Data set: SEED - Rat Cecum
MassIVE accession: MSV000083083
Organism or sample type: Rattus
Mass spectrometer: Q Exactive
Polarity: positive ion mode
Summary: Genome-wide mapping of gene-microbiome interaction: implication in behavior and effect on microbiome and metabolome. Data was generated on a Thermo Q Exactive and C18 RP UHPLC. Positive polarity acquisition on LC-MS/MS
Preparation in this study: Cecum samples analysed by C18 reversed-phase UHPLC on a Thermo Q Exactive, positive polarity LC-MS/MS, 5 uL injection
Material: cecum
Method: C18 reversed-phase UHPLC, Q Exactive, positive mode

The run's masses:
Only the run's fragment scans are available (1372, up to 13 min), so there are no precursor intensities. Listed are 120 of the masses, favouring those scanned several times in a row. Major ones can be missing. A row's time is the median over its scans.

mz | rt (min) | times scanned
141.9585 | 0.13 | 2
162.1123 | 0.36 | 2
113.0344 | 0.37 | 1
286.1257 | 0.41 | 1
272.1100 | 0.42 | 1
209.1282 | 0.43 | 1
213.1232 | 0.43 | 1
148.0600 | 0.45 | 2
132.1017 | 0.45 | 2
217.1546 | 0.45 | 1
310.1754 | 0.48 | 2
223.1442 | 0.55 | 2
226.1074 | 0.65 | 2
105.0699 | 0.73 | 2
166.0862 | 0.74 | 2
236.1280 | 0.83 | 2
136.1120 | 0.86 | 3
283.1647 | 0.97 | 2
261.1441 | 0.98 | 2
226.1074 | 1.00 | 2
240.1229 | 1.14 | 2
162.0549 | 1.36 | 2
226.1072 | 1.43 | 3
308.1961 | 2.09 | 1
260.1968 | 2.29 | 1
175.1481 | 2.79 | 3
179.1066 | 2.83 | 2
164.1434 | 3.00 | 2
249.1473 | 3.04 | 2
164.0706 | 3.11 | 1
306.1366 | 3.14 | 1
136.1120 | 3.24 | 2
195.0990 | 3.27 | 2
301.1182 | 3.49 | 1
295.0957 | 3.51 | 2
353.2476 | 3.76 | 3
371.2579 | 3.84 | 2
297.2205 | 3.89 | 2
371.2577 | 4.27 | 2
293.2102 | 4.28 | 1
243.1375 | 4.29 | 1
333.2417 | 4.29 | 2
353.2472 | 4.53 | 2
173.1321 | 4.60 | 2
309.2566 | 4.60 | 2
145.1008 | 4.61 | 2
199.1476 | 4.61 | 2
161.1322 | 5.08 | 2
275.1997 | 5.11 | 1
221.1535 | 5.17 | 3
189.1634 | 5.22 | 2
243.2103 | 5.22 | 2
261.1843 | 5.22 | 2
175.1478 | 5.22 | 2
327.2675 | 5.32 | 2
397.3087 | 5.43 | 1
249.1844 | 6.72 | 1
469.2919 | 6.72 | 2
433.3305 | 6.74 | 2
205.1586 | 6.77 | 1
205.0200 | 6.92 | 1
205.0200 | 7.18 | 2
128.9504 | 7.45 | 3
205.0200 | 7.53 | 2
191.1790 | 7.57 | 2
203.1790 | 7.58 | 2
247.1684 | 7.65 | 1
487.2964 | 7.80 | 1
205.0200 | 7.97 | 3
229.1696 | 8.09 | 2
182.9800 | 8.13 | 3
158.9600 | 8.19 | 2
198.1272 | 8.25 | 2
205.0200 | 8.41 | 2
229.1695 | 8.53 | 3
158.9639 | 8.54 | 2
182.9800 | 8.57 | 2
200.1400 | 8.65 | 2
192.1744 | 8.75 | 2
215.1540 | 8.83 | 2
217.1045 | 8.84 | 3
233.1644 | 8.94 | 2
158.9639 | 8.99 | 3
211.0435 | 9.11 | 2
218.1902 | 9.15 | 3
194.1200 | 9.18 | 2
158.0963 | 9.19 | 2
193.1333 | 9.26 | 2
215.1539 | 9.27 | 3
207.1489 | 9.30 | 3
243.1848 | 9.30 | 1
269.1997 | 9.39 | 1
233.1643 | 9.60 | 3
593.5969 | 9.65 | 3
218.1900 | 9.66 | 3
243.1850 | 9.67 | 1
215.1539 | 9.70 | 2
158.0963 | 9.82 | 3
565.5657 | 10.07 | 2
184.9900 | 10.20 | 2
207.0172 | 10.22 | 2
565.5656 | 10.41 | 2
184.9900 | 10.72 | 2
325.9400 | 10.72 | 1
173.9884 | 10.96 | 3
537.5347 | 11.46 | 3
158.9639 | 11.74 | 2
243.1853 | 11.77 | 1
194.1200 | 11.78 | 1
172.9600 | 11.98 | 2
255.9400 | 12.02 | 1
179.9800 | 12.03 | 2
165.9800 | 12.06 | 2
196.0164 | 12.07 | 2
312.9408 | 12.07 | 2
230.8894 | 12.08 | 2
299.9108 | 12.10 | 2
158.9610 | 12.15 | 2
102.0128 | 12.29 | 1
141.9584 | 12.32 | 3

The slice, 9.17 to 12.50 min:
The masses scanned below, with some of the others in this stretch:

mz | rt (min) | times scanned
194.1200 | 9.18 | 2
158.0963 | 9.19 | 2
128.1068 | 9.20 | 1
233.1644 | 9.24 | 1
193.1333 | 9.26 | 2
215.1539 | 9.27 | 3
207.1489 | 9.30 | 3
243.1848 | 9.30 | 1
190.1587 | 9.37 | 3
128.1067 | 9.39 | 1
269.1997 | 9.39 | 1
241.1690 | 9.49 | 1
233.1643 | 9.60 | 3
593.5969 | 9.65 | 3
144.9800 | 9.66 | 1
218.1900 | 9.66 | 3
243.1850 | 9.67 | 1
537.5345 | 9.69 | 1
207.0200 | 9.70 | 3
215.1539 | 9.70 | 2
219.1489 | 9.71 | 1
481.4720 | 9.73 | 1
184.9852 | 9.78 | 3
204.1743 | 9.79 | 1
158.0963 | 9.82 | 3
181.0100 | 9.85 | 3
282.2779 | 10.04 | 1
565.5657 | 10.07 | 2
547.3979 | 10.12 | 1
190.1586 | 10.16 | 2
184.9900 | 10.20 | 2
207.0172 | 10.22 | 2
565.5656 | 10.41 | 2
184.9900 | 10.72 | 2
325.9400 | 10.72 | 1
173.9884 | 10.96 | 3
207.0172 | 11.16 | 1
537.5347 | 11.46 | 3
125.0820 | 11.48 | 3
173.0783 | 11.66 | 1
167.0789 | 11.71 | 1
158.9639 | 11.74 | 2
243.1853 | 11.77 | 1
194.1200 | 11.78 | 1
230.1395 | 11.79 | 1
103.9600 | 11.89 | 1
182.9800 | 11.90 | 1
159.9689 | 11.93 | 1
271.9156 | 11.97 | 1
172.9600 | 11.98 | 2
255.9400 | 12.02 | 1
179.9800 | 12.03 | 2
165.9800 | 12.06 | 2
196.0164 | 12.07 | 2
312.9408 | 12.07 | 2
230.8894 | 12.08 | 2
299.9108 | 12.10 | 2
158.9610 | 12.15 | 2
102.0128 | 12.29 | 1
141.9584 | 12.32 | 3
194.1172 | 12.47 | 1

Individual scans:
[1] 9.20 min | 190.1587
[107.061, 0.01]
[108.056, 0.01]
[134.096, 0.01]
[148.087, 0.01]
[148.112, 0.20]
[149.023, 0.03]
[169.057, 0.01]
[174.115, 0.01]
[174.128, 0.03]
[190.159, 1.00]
Ion formula C13H20N+; adduct and structure open.
Assigned peaks: 134.096: C9H12N+; 148.112: C10H14N+; 174.128: C12H16N+; 190.159: precursor

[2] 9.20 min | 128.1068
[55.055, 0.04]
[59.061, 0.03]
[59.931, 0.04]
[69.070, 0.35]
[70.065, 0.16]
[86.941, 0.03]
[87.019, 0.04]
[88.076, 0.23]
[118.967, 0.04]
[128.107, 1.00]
Ion formula C7H14NO+; adduct and structure open.
Ranked candidates for C7H13NO [M+H]+: 1-acetylpiperidine, CC(=O)N1CCCCC1 (0.13); something else (0.87)
Assigned peaks: 55.055: C4H7+; 69.070: C5H9+; 70.065: C4H8N+; 88.076: C4H10NO+; 128.107: precursor

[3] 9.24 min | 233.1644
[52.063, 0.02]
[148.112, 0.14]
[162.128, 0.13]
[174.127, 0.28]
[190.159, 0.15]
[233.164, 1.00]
Ion formula C14H21N2O+; adduct and structure open.
Assigned peaks: 148.112: C10H14N+; 162.128: C11H16N+; 174.127: C12H16N+; 190.159: C13H20N+; 233.164: precursor

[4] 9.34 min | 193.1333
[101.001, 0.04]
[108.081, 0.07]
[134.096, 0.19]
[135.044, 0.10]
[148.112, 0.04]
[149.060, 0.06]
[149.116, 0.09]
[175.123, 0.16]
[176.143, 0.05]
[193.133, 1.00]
Ion C11H17N2O+, likely [M+H]+ of C11H16N2O; structure open.
Assigned peaks: 108.081: C7H10N+; 134.096: C9H12N+; 148.112: C10H14N+; 175.123: C11H15N2+; 193.133: precursor

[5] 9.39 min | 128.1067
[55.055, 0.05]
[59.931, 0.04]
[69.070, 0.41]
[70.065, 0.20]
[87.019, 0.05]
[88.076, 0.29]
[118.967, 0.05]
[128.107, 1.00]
Ion formula C7H14NO+; adduct and structure open.
Ranked candidates for C7H13NO [M+H]+: 1-acetylpiperidine, CC(=O)N1CCCCC1 (0.13); something else (0.87)
Assigned peaks: 55.055: C4H7+; 69.070: C5H9+; 70.065: C4H8N+; 88.076: C4H10NO+; 128.107: precursor

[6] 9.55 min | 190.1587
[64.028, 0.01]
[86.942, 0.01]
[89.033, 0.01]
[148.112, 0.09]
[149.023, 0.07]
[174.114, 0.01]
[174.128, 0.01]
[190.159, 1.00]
Ion formula C13H20N+; adduct and structure open.
Assigned peaks: 148.112: C10H14N+; 174.128: C12H16N+; 190.159: precursor

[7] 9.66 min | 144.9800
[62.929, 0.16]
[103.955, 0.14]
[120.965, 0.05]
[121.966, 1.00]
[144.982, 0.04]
Likely inorganic or metal-containing ion. A better scan would help confirm this.

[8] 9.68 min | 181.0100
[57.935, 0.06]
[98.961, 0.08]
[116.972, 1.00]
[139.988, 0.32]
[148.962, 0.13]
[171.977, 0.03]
Likely inorganic or metal-containing ion.

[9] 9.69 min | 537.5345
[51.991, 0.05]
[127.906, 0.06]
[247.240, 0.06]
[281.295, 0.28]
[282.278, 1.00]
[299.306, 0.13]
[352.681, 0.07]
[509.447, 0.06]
Likely N-[2-(hexadecanoylamino)ethyl]hexadecanamide, CCCCCCCCCCCCCCCC(=O)NCCNC(=O)CCCCCCCCCCCCCCC or a close isomer (C34H68N2O2, [M+H]+).
Assigned peaks: 281.295: C18H37N2+; 282.278: C18H36NO+; 299.306: C18H39N2O+

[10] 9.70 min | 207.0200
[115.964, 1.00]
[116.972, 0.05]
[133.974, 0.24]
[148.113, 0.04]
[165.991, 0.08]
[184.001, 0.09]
Likely inorganic or metal-containing ion. A better scan would help confirm this.

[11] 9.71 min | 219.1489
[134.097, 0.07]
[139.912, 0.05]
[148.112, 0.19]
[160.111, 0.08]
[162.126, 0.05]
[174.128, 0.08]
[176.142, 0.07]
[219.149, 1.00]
Ion C13H19N2O+, likely [M+H]+ of C13H18N2O; structure open.
Assigned peaks: 134.097: C9H12N+; 148.112: C10H14N+; 160.111: C11H14N+; 174.128: C12H16N+; 176.142: C12H18N+; 219.149: precursor

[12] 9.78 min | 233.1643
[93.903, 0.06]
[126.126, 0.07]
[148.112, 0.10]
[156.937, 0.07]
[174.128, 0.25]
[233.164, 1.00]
Ion C14H21N2O+, likely [M+H]+ of C14H20N2O; structure open.
Assigned peaks: 148.112: C10H14N+; 174.128: C12H16N+; 233.164: precursor

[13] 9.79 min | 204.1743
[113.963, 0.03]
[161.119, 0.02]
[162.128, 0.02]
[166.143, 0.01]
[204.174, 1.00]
Tentative composition C14H22N+.

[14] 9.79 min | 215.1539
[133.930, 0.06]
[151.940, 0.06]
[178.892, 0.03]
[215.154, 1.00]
Likely inorganic or metal-containing ion. A better scan would help confirm this.

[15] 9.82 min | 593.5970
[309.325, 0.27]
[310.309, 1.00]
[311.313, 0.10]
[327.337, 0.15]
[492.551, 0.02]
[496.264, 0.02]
Likely CCCCCCCCCCCCCCCCCC(=O)NCCNC(=O)CCCCCCCCCCCCCCCCC or a close isomer (C38H76N2O2, [M+H]+).
Assigned peaks: 309.325: C20H41N2+; 310.309: C20H40NO+; 327.337: C20H43N2O+

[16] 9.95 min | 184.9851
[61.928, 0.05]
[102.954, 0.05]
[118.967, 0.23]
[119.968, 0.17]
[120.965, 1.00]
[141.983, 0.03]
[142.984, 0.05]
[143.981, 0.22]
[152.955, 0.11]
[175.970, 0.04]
Likely inorganic or metal-containing ion.

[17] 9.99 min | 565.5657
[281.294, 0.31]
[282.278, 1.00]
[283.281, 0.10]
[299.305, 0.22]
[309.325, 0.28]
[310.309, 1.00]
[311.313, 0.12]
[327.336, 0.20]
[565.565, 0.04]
Likely N-[2-(hexadecanoylamino)ethyl]octadecanamide, CCCCCCCCCCCCCCCCCC(=O)NCCNC(=O)CCCCCCCCCCCCCCC or a close isomer (C36H72N2O2, [M+H]+). Likely class: Fatty Acyls.
Assigned peaks: 281.294: C18H37N2+; 282.278: C18H36NO+; 299.305: C18H39N2O+; 309.325: C20H41N2+; 310.309: C20H40NO+; 327.336: C20H43N2O+; 565.565: precursor

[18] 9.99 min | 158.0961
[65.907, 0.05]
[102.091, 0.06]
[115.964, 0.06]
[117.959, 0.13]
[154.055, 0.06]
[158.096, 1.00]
Likely inorganic or metal-containing ion. A better scan would help confirm this.

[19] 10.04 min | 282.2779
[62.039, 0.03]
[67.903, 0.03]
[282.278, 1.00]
Tentative composition C18H36NO+. A better scan would help confirm this.

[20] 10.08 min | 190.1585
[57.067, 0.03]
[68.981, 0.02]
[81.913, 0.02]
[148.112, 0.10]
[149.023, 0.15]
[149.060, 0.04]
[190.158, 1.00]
Ion formula C13H20N+; adduct and structure open. A better scan would help confirm this.

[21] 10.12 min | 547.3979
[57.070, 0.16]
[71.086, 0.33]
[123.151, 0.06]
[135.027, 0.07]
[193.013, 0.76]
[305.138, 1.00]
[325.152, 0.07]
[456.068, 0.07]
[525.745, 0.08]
Ion C33H55O6+, likely [M+H]+ of C33H54O6; structure open. Likely class: Benzene and substituted derivatives.
Assigned peaks: 57.070: C4H9+; 71.086: C5H11+; 193.013: C9H5O5+; 305.138: C17H21O5+

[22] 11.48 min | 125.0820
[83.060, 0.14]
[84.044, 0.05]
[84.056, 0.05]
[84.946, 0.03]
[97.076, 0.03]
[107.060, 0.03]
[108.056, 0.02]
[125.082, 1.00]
Ion formula C5H9N4+; adduct and structure open.
Assigned peaks: 83.060: C4H7N2+; 84.056: C3H6N3+; 108.056: C5H6N3+; 125.082: precursor

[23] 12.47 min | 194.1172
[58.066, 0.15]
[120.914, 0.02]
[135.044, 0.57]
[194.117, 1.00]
Ion C11H16NO2+, likely [M+H]+ of C11H15NO2; structure open.
Ranked candidates for C11H15NO2 [M+H]+: 1,3-Benzodioxolylbutanamine, CCC(N)Cc1ccc2c(c1)OCO2 (0.12); CNC(C)Cc1cccc(C(=O)O)c1 (in silico) (0.06); 3-[[ethyl(methyl)amino]methyl]benzoic acid, CCN(C)Cc1cccc(C(=O)O)c1 (0.06); something else (0.76)
Assigned peaks: 58.066: C3H8N+; 135.044: C8H7O2+; 194.117: precursor

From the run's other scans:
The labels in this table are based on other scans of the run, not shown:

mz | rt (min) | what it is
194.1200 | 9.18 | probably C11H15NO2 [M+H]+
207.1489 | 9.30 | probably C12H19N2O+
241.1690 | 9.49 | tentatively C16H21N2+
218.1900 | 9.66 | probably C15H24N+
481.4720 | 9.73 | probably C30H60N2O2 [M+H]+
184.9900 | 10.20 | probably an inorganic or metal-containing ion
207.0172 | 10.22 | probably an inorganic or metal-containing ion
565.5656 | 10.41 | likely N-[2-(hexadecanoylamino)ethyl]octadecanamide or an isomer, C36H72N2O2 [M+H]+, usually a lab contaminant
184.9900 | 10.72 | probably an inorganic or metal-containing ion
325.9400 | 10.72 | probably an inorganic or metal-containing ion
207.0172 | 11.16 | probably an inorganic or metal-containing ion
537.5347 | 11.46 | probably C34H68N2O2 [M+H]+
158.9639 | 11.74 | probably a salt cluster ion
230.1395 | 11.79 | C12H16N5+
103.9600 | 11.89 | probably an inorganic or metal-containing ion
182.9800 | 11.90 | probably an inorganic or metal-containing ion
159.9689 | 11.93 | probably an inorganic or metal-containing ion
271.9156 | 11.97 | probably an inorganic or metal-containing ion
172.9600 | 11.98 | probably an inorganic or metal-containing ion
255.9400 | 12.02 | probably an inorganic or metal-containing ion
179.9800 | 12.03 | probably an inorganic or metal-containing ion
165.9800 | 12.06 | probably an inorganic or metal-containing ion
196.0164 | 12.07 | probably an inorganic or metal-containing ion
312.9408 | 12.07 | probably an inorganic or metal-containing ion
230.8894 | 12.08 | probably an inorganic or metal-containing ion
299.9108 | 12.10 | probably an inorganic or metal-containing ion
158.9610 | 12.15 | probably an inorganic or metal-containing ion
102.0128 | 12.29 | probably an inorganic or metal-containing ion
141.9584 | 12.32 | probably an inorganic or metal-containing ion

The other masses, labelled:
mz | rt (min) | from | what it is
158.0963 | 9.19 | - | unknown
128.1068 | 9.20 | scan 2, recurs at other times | C7H14NO+ (perhaps background, or a peak's tail)
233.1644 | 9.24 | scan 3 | C14H21N2O+
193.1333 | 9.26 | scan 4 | probably C11H16N2O [M+H]+
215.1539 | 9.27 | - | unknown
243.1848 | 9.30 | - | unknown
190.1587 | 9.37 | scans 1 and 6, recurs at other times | C13H20N+ (perhaps background, or a peak's tail)
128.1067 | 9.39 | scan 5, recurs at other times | C7H14NO+ (perhaps background, or a peak's tail)
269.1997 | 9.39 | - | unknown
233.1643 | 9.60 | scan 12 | probably C14H20N2O [M+H]+
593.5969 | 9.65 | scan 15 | likely CCCCCCCCCCCCCCCCCC(=O)NCCNC(=O)CCCCCCCCCCCCCCCCC or an isomer, C38H76N2O2 [M+H]+, usually a lab contaminant
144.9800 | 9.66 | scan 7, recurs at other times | probably an inorganic or metal-containing ion (perhaps background, or a peak's tail)
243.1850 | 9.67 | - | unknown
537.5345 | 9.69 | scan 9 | likely N-[2-(hexadecanoylamino)ethyl]hexadecanamide or an isomer, C34H68N2O2 [M+H]+, usually a lab contaminant
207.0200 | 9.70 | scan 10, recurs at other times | probably an inorganic or metal-containing ion (perhaps background, or a peak's tail)
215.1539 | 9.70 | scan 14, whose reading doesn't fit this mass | unknown
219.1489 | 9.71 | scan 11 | probably C13H18N2O [M+H]+
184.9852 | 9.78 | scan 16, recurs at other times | probably an inorganic or metal-containing ion (perhaps background, or a peak's tail)
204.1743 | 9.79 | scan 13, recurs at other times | tentatively C14H22N+ (perhaps background, or a peak's tail)
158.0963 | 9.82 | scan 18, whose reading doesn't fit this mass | unknown
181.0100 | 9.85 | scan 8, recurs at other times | probably an inorganic or metal-containing ion (perhaps background, or a peak's tail)
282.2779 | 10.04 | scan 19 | tentatively C18H36NO+
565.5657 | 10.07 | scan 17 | likely N-[2-(hexadecanoylamino)ethyl]octadecanamide or an isomer, C36H72N2O2 [M+H]+, usually a lab contaminant
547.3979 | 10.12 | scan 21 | probably C33H54O6 [M+H]+
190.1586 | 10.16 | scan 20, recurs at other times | probably C13H20N+ (perhaps background, or a peak's tail)
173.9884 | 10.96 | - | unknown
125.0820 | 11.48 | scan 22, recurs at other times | C5H9N4+ (perhaps background, or a peak's tail)
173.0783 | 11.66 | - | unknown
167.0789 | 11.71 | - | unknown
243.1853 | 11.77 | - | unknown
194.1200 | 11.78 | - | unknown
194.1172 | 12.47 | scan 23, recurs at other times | probably C11H15NO2 [M+H]+ (perhaps background, or a peak's tail)